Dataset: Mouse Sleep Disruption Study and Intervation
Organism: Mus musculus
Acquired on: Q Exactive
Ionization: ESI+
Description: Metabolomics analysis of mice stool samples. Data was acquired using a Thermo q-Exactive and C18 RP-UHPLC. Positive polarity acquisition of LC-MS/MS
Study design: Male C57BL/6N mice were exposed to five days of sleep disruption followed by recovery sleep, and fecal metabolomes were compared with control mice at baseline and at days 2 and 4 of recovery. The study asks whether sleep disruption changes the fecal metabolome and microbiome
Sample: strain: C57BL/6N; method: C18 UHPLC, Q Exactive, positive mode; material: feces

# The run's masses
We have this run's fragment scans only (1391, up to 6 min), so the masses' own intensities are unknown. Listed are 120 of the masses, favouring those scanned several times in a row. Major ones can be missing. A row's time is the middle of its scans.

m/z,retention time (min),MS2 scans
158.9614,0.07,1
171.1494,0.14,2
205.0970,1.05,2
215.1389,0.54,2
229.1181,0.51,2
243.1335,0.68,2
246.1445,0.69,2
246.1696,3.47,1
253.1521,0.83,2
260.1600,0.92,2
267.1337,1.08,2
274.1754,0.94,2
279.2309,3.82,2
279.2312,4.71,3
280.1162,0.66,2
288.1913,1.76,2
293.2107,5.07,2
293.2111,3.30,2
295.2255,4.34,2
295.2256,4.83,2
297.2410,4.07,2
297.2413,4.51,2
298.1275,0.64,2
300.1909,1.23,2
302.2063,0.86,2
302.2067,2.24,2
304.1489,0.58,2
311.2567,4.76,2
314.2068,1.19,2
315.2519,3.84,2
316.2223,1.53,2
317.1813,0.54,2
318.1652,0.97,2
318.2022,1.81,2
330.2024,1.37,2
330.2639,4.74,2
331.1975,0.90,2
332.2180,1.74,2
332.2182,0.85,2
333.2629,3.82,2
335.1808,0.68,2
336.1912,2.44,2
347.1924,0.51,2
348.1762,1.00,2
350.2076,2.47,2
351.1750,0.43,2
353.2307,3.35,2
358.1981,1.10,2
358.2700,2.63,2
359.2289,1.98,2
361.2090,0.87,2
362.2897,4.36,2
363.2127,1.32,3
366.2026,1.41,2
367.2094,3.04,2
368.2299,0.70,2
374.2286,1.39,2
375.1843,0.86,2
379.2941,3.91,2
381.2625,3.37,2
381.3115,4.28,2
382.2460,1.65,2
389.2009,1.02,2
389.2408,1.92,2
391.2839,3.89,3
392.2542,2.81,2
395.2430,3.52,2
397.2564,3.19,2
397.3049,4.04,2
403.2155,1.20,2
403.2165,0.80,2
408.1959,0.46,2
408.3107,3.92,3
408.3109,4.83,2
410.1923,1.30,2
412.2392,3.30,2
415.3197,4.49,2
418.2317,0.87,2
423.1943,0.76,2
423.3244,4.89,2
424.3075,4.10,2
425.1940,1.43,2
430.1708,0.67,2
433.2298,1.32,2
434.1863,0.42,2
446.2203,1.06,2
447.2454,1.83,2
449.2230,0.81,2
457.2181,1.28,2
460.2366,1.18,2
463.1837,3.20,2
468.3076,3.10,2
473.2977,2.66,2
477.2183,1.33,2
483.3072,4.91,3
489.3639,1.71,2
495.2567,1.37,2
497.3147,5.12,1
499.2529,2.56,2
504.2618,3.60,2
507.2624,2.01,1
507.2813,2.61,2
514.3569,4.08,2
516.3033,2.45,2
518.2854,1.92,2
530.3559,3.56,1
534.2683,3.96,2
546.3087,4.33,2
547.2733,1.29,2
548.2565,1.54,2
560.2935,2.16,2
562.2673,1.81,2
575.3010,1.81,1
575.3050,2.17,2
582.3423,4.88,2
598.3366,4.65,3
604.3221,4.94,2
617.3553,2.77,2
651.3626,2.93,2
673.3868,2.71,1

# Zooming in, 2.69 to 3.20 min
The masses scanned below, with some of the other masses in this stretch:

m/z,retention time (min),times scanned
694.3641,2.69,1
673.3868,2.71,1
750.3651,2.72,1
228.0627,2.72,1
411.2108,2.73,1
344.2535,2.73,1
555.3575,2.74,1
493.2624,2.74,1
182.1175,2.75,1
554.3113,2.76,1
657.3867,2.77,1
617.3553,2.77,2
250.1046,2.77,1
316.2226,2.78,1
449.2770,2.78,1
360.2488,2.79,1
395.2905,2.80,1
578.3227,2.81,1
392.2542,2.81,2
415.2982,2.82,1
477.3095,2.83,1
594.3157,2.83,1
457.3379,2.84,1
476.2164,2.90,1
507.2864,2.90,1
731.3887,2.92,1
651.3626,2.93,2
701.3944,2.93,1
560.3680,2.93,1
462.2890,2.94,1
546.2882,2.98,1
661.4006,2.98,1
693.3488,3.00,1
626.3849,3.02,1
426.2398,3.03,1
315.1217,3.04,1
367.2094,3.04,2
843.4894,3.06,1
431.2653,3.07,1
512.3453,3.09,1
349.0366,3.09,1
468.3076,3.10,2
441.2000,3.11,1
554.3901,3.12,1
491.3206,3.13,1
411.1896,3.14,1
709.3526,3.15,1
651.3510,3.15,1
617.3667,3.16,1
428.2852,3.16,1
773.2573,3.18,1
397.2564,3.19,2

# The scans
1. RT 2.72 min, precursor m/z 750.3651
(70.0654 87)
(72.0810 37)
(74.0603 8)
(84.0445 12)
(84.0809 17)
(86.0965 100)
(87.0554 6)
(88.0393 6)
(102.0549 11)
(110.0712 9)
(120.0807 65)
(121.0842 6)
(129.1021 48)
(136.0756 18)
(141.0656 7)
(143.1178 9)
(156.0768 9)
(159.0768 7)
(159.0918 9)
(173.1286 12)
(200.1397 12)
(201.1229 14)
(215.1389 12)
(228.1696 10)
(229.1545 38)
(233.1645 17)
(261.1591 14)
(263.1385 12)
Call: Low-mass fragments fit 159.0918 C10H11N2+, 141.0656 C6H9N2O2+, 102.0549 C4H8NO2+, 88.0393 C3H6NO2+, 87.0554 C3H7N2O+, 86.0965 C5H12N+, 84.0809 C5H10N+, 84.0445 C4H6NO+, 74.0603 C3H8NO+, 72.0810 C4H10N+, 70.0654 C4H8N+. Often a marker: 86.0965 (leucine or isoleucine immonium), 84.0809 (lysine or pipecolate immonium), 70.0654 (proline immonium); isomers are possible.

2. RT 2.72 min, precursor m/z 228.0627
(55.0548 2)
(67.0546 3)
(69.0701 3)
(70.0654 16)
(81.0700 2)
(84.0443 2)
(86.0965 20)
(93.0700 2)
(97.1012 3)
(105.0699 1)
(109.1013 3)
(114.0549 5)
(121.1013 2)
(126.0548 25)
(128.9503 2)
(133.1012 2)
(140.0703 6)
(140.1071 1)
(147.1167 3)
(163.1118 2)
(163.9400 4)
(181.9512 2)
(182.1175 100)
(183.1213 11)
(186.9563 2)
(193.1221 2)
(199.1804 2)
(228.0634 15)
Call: Reads as iron adduct ion (FeC4H18N3O4+). A better scan would help confirm this.

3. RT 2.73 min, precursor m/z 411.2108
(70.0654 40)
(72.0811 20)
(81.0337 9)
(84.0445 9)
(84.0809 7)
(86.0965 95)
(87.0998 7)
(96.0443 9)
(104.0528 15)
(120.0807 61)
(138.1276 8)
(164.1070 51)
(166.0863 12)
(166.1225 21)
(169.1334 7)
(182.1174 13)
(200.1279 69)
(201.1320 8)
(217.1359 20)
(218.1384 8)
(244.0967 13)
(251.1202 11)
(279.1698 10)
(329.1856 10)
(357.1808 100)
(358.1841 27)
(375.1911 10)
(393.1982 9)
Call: C20H31N2O7+; most likely C20H30N2O7 as [M+H]+. No structure assigned. A better scan would help confirm this.
Peak assignments:
- 375.1911 C20H27N2O5+ (loss of 2 H2O)
- 357.1808 C20H25N2O4+ (loss of 3 H2O)
- 329.1856 C19H25N2O3+
- 279.1698 C15H23N2O3+
- 200.1279 C10H18NO3+
- 182.1174 C10H16NO2+
- 169.1334 C9H17N2O+
- 166.1225 C10H16NO+
- 166.0863 C9H12NO2+
- 164.1070 C10H14NO+
- 138.1276 C9H16N+
- 96.0443 C5H6NO+
- 86.0965 C5H12N+
- 84.0809 C5H10N+
- 84.0445 C4H6NO+
- 81.0337 C5H5O+
- 72.0811 C4H10N+
- 70.0654 C4H8N+

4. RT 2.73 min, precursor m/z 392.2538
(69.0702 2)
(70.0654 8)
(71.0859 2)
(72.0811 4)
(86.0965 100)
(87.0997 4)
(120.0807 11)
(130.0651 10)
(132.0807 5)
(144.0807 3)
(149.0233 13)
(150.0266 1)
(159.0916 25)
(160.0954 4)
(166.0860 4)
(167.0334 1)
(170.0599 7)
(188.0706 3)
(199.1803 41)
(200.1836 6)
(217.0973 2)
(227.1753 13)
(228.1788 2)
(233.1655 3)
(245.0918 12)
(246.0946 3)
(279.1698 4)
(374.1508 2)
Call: Tentatively Leu-Leu-Phe, CC(C)CC(N)C(=O)NC(CC(C)C)C(=O)NC(Cc1ccccc1)C(=O)O or a related isomer (C21H33N3O4, [M+H]+). Likely class: Polypeptides.
Possible structures for C21H33N3O4 [M+H]+ (probability):
- Leu-Leu-Phe, CC(C)CC(N)C(=O)NC(CC(C)C)C(=O)NC(Cc1ccccc1)C(=O)O 0.10
- Leu-Ile-Phe, CCC(C)C(NC(=O)C(N)CC(C)C)C(=O)NC(Cc1ccccc1)C(=O)O 0.04
- none of these 0.86
Peak assignments:
- 227.1753 C12H23N2O2+
- 199.1803 C11H23N2O+
- 170.0599 C11H8NO+
- 159.0916 C10H11N2+
- 149.0233 C8H5O3+
- 132.0807 C9H10N+
- 130.0651 C9H8N+
- 86.0965 C5H12N+
- 70.0654 C4H8N+

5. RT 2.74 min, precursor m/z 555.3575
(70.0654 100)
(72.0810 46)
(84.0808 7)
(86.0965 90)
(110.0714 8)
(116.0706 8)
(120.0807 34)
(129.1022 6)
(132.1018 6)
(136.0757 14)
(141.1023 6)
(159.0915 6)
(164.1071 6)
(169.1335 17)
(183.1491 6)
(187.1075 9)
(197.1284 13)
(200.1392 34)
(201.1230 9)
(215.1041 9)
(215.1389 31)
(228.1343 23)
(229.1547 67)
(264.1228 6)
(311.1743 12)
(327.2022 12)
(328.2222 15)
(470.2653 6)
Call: Low-mass fragments fit 159.0915 C10H11N2+, 116.0706 C5H10NO2+, 86.0965 C5H12N+, 84.0808 C5H10N+, 72.0810 C4H10N+, 70.0654 C4H8N+. Often a marker: 86.0965 (leucine or isoleucine immonium), 70.0654 (proline immonium); isomers are possible.

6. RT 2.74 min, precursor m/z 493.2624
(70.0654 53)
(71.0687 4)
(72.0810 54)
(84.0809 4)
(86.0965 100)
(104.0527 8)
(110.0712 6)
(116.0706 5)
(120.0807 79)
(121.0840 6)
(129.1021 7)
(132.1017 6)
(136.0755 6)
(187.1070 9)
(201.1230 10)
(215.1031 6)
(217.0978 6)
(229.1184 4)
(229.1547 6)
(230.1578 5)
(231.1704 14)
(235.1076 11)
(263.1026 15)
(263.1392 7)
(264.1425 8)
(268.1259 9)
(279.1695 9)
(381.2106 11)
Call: C24H37N4O7+; most likely C24H36N4O7 as [M+H]+. No structure assigned. A better scan would help confirm this.
Peak assignments:
- 279.1695 C15H23N2O3+
- 263.1392 C14H19N2O3+
- 263.1026 C13H15N2O4+
- 235.1076 C12H15N2O3+
- 231.1704 C11H23N2O3+
- 229.1547 C11H21N2O3+
- 229.1184 C10H17N2O4+
- 217.0978 C12H13N2O2+
- 215.1031 C9H15N2O4+
- 201.1230 C9H17N2O3+
- 187.1070 C8H15N2O3+
- 136.0755 C8H10NO+
- 132.1017 C6H14NO2+
- 116.0706 C5H10NO2+
- 110.0712 C5H8N3+
- 86.0965 C5H12N+
- 84.0809 C5H10N+
- 72.0810 C4H10N+
- 70.0654 C4H8N+

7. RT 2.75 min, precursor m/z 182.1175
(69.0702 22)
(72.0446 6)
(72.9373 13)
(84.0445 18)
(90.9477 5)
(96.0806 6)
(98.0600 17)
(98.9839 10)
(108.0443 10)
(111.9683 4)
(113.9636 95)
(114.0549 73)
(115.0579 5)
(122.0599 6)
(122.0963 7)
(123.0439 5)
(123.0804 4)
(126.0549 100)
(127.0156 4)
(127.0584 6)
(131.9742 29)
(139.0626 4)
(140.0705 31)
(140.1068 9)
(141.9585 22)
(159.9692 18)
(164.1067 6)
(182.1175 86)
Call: C10H16NO2+; most likely C10H15NO2 as [M+H]+. No structure assigned.
Peak assignments:
- 182.1175 precursor
- 164.1067 C10H14NO+ (loss of H2O)
- 140.1068 C8H14NO+ (loss of C2H2O)
- 140.0705 C7H10NO2+ (loss of C3H6)
- 126.0549 C6H8NO2+ (loss of C4H8)
- 123.0804 C8H11O+ (loss of C2H5NO)
- 123.0439 C7H7O2+ (loss of C3H9N)
- 122.0963 C8H12N+ (loss of C2H4O2)
- 122.0599 C7H8NO+ (loss of C3H8O)
- 114.0549 C5H8NO2+ (loss of C5H8)
- 108.0443 C6H6NO+ (loss of C4H10O)
- 98.0600 C5H8NO+ (loss of C5H8O)
- 96.0806 C6H10N+ (loss of C4H6O2)
- 84.0445 C4H6NO+ (loss of C6H10O)
- 72.0446 C3H6NO+
- 69.0702 C5H9+

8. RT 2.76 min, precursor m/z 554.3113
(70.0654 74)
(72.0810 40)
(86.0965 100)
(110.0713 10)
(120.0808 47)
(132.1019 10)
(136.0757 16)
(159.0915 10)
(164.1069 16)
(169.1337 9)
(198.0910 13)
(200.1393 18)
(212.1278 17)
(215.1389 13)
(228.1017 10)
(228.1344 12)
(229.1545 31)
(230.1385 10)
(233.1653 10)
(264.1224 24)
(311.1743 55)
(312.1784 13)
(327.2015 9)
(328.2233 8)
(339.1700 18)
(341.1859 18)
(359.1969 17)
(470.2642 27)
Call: Low-mass fragments fit 159.0915 C10H11N2+, 86.0965 C5H12N+, 72.0810 C4H10N+, 70.0654 C4H8N+. Often a marker: 86.0965 (leucine or isoleucine immonium), 70.0654 (proline immonium); isomers are possible.

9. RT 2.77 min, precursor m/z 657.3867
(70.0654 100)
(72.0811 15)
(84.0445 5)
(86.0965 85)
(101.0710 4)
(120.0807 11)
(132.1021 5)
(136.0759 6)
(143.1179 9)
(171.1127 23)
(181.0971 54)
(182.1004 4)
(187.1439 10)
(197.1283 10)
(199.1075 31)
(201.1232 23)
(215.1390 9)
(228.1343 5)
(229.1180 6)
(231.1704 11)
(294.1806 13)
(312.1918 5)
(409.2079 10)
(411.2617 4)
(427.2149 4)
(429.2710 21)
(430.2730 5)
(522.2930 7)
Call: Low-mass fragments fit 136.0759 C8H10NO+, 132.1021 C6H14NO2+, 86.0965 C5H12N+, 72.0811 C4H10N+, 70.0654 C4H8N+. Often a marker: 86.0965 (leucine or isoleucine immonium), 70.0654 (proline immonium); isomers are possible.

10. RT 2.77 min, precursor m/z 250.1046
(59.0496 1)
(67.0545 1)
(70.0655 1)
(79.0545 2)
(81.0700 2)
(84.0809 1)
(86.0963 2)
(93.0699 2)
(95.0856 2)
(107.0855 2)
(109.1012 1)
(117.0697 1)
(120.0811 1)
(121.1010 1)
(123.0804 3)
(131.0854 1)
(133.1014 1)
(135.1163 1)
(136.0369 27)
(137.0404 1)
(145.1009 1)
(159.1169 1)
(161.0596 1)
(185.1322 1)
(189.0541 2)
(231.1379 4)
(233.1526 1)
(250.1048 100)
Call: C11H17NNaO4+; most likely C11H17NO4 as [M+Na]+. No structure assigned.
Peak assignments:
- 250.1048 precursor
- 136.0369 C5H7NNaO2+
- 123.0804 C8H11O+
- 107.0855 C8H11+
- 95.0856 C7H11+
- 93.0699 C7H9+
- 86.0963 C5H12N+
- 84.0809 C5H10N+
- 81.0700 C6H9+
- 79.0545 C6H7+
- 59.0496 C3H7O+

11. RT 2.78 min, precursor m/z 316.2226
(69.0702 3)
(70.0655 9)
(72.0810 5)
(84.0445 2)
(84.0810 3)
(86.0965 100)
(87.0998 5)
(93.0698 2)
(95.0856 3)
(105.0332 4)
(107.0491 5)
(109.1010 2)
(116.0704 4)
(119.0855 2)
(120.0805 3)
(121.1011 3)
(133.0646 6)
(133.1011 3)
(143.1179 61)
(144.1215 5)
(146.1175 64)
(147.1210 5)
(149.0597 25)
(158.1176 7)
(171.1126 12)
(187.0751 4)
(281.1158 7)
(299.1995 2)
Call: C15H30N3O4+; most likely C15H29N3O4 as [M+H]+. No structure assigned. A better scan would help confirm this.
Peak assignments:
- 171.1126 C8H15N2O2+
- 158.1176 C8H16NO2+
- 149.0597 C9H9O2+
- 146.1175 C7H16NO2+
- 143.1179 C7H15N2O+
- 133.0646 C9H9O+
- 116.0704 C5H10NO2+
- 107.0491 C7H7O+
- 105.0332 C7H5O+
- 86.0965 C5H12N+
- 72.0810 C4H10N+
- 70.0655 C4H8N+

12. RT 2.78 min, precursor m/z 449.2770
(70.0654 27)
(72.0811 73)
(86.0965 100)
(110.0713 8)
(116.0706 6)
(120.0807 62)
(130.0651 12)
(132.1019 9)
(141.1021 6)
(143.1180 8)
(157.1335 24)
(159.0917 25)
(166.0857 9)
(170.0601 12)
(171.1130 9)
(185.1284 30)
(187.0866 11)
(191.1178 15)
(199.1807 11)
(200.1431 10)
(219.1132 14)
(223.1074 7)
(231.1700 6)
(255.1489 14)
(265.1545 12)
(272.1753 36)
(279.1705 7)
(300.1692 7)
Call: C23H37N4O5+; most likely C23H36N4O5 as [M+H]+. No structure assigned.
Peak assignments:
- 300.1692 C17H22N3O2+
- 279.1705 C15H23N2O3+
- 272.1753 C16H22N3O+
- 265.1545 C14H21N2O3+
- 255.1489 C16H19N2O+
- 231.1700 C11H23N2O3+
- 223.1074 C11H15N2O3+
- 219.1132 C12H15N2O2+
- 200.1431 C14H18N+
- 199.1807 C11H23N2O+
- 191.1178 C11H15N2O+
- 187.0866 C11H11N2O+
- 185.1284 C9H17N2O2+
- 171.1130 C8H15N2O2+
- 170.0601 C11H8NO+
- 166.0857 C9H12NO2+
- 159.0917 C10H11N2+
- 157.1335 C8H17N2O+
- 143.1180 C7H15N2O+
- 141.1021 C7H13N2O+
- 132.1019 C6H14NO2+
- 130.0651 C9H8N+
- 116.0706 C5H10NO2+
- 110.0713 C5H8N3+
- 86.0965 C5H12N+
- 72.0811 C4H10N+
- 70.0654 C4H8N+

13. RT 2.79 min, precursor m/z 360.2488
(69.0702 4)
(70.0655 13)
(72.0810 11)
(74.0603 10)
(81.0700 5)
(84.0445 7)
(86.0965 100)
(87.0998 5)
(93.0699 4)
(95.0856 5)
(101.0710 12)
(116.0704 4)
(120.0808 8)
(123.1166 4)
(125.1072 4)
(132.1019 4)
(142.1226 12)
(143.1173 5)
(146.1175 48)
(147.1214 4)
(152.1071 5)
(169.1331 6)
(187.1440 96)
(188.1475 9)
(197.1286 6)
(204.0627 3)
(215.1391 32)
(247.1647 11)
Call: C17H34N3O5+; most likely C17H33N3O5 as [M+H]+. No structure assigned.
Peak assignments:
- 247.1647 C11H23N2O4+
- 215.1391 C10H19N2O3+
- 197.1286 C10H17N2O2+
- 187.1440 C9H19N2O2+
- 169.1331 C9H17N2O+
- 152.1071 C9H14NO+
- 146.1175 C7H16NO2+
- 143.1173 C7H15N2O+
- 142.1226 C8H16NO+
- 101.0710 C4H9N2O+
- 95.0856 C7H11+
- 93.0699 C7H9+
- 86.0965 C5H12N+
- 84.0445 C4H6NO+
- 81.0700 C6H9+
- 74.0603 C3H8NO+
- 72.0810 C4H10N+
- 70.0655 C4H8N+

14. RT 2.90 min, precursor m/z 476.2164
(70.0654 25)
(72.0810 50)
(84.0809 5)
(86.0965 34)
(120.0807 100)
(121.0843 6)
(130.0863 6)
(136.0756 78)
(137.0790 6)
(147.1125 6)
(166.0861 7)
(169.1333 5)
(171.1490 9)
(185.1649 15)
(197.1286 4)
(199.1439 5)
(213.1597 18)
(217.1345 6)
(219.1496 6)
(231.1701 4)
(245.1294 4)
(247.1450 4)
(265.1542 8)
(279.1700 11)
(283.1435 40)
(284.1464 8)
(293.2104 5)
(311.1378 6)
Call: C27H30N3O5+; most likely C27H29N3O5 as [M+H]+. No structure assigned.
Possible structures for C27H29N3O5 [M+H]+ (probability):
- Phe-Tyr-Phe, NC(Cc1ccccc1)C(=O)NC(Cc1ccc(O)cc1)C(=O)NC(Cc1ccccc1)C(=O)O 0.47
- Phe-Phe-Tyr, NC(Cc1ccccc1)C(=O)NC(Cc1ccccc1)C(=O)NC(Cc1ccc(O)cc1)C(=O)O 0.10
- Tyr-Phe-Phe, NC(Cc1ccc(O)cc1)C(=O)NC(Cc1ccccc1)C(=O)NC(Cc1ccccc1)C(=O)O 0.09
- none of these 0.34
Peak assignments:
- 311.1378 C18H19N2O3+
- 283.1435 C17H19N2O2+
- 279.1700 C15H23N2O3+
- 265.1542 C14H21N2O3+
- 219.1496 C13H19N2O+
- 217.1345 C13H17N2O+
- 213.1597 C11H21N2O2+
- 199.1439 C10H19N2O2+
- 185.1649 C10H21N2O+
- 171.1490 C9H19N2O+
- 169.1333 C9H17N2O+
- 166.0861 C9H12NO2+
- 147.1125 C6H15N2O2+
- 136.0756 C8H10NO+
- 130.0863 C6H12NO2+
- 86.0965 C5H12N+
- 84.0809 C5H10N+
- 72.0810 C4H10N+
- 70.0654 C4H8N+

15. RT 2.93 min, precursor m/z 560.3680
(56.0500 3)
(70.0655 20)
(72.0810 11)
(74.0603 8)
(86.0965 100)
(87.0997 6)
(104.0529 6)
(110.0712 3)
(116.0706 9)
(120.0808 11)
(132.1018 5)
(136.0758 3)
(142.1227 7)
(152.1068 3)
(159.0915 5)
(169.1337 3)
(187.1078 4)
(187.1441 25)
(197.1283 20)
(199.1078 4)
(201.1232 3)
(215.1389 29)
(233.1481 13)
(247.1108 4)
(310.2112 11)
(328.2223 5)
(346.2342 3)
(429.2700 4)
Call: Low-mass fragments fit 116.0706 C5H10NO2+, 86.0965 C5H12N+, 74.0603 C3H8NO+, 72.0810 C4H10N+, 70.0655 C4H8N+. Often a marker: 86.0965 (leucine or isoleucine immonium), 70.0655 (proline immonium); isomers are possible. Ranked ion formulas (unconfirmed): C31H50N3O6+ 0.13.

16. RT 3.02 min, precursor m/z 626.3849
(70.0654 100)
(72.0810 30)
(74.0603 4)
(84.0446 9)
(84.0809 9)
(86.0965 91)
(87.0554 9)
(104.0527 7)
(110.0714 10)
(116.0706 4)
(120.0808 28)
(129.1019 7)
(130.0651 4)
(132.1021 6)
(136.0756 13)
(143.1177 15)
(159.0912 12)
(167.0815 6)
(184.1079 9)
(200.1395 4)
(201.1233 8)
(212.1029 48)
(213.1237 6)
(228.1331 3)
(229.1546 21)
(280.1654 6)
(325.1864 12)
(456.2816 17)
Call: Tentatively CCC(C)C(NC(=O)CNC(=O)C(CC(C)C)NC(=O)C1CCCN1)C(=O)NC(C(=O)NCC(=O)NCC(=O)O)C(C)CC or a related isomer (C29H51N7O8, [M+H]+). Likely class: Polypeptides.
Peak assignments:
- 456.2816 C21H38N5O6+
- 280.1654 C14H22N3O3+
- 229.1546 C11H21N2O3+
- 213.1237 C10H17N2O3+
- 212.1029 C9H14N3O3+
- 201.1233 C9H17N2O3+
- 184.1079 C8H14N3O2+
- 167.0815 C8H11N2O2+
- 159.0912 C10H11N2+
- 143.1177 C7H15N2O+
- 136.0756 C8H10NO+
- 132.1021 C6H14NO2+
- 110.0714 C5H8N3+
- 87.0554 C3H7N2O+
- 86.0965 C5H12N+
- 84.0809 C5H10N+
- 84.0446 C4H6NO+
- 72.0810 C4H10N+
- 70.0654 C4H8N+

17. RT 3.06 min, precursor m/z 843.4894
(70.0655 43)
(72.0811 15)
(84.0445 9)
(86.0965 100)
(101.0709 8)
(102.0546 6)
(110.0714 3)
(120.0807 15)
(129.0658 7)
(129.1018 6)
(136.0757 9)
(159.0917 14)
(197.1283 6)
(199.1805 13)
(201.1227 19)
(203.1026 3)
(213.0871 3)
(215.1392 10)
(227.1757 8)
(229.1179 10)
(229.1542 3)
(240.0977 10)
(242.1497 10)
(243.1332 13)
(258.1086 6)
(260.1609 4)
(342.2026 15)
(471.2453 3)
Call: Low-mass fragments fit 159.0917 C10H11N2+, 129.0658 C5H9N2O2+, 102.0546 C4H8NO2+, 101.0709 C4H9N2O+, 86.0965 C5H12N+, 84.0445 C4H6NO+, 72.0811 C4H10N+, 70.0655 C4H8N+. Often a marker: 86.0965 (leucine or isoleucine immonium), 70.0655 (proline immonium); isomers are possible.

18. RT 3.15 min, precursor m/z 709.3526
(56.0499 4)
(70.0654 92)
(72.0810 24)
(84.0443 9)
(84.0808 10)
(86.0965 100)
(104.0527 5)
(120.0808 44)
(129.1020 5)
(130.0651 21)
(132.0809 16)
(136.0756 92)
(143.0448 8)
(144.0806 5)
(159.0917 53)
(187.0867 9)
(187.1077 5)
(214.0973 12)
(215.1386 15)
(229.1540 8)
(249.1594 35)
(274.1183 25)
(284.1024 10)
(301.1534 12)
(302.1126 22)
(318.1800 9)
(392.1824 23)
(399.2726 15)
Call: C36H49N6O9+; most likely C36H48N6O9 as [M+H]+. No structure assigned.
Peak assignments:
- 392.1824 C19H26N3O6+
- 318.1800 C17H24N3O3+
- 302.1126 C15H16N3O4+
- 284.1024 C15H14N3O3+
- 274.1183 C14H16N3O3+
- 249.1594 C14H21N2O2+
- 229.1540 C11H21N2O3+
- 215.1386 C10H19N2O3+
- 214.0973 C12H12N3O+
- 187.1077 C8H15N2O3+
- 187.0867 C11H11N2O+
- 159.0917 C10H11N2+
- 144.0806 C10H10N+
- 143.0448 C5H7N2O3+
- 136.0756 C8H10NO+
- 132.0809 C9H10N+
- 130.0651 C9H8N+
- 86.0965 C5H12N+
- 84.0808 C5H10N+
- 84.0443 C4H6NO+
- 72.0810 C4H10N+
- 70.0654 C4H8N+
- 56.0499 C3H6N+

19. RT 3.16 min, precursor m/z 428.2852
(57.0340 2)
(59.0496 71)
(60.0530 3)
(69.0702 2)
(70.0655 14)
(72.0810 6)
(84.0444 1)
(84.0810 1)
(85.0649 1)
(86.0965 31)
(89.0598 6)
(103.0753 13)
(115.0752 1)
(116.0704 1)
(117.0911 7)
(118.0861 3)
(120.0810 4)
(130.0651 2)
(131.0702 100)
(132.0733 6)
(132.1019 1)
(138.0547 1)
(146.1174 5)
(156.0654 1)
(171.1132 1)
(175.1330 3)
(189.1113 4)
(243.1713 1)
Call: Composition C19H42NO9+; not identified further.
Peak assignments:
- 189.1113 C9H17O4+
- 131.0702 C6H11O3+
- 117.0911 C6H13O2+
- 103.0753 C5H11O2+
- 89.0598 C4H9O2+
- 59.0496 C3H7O+

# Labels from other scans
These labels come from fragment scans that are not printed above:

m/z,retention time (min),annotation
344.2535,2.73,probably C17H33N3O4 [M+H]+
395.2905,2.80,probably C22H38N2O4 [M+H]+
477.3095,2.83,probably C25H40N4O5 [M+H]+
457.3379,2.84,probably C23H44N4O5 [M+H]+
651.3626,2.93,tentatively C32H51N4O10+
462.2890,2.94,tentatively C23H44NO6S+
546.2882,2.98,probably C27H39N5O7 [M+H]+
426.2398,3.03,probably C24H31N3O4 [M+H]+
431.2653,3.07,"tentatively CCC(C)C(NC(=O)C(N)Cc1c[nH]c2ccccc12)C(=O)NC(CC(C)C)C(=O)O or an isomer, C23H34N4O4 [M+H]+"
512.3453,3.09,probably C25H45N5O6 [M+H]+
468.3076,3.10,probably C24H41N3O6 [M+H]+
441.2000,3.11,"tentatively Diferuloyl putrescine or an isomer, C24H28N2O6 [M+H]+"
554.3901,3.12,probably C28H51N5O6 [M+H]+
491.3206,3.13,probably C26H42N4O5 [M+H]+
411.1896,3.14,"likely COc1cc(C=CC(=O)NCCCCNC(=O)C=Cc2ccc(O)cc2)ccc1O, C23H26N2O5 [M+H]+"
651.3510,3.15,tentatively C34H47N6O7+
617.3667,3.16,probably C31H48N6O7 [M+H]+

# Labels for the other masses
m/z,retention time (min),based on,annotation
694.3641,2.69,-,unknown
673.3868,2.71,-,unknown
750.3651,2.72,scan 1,unknown
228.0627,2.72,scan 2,probably an iron adduct ion
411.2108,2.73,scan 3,probably C20H30N2O7 [M+H]+
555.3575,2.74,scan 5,unknown
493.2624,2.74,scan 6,probably C24H36N4O7 [M+H]+
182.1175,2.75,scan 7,probably C10H15NO2 [M+H]+
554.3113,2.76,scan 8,unknown
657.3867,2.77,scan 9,unknown
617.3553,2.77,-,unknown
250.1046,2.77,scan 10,probably C11H17NO4 [M+Na]+
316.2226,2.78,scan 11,probably C15H29N3O4 [M+H]+
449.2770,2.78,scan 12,probably C23H36N4O5 [M+H]+
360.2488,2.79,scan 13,probably C17H33N3O5 [M+H]+
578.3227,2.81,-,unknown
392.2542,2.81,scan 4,"tentatively Leu-Leu-Phe or an isomer, C21H33N3O4 [M+H]+"
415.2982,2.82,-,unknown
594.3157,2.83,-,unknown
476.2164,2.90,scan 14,probably C27H29N3O5 [M+H]+
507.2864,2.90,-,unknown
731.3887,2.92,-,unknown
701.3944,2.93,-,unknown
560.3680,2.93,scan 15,unknown
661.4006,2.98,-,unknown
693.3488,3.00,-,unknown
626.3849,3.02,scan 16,"tentatively CCC(C)C(NC(=O)CNC(=O)C(CC(C)C)NC(=O)C1CCCN1)C(=O)NC(C(=O)NCC(=O)NCC(=O)O)C(C)CC or an isomer, C29H51N7O8 [M+H]+"
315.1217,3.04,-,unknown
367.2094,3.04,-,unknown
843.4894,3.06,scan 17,unknown
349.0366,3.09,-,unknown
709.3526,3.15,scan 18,probably C36H48N6O9 [M+H]+
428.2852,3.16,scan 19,C19H42NO9+
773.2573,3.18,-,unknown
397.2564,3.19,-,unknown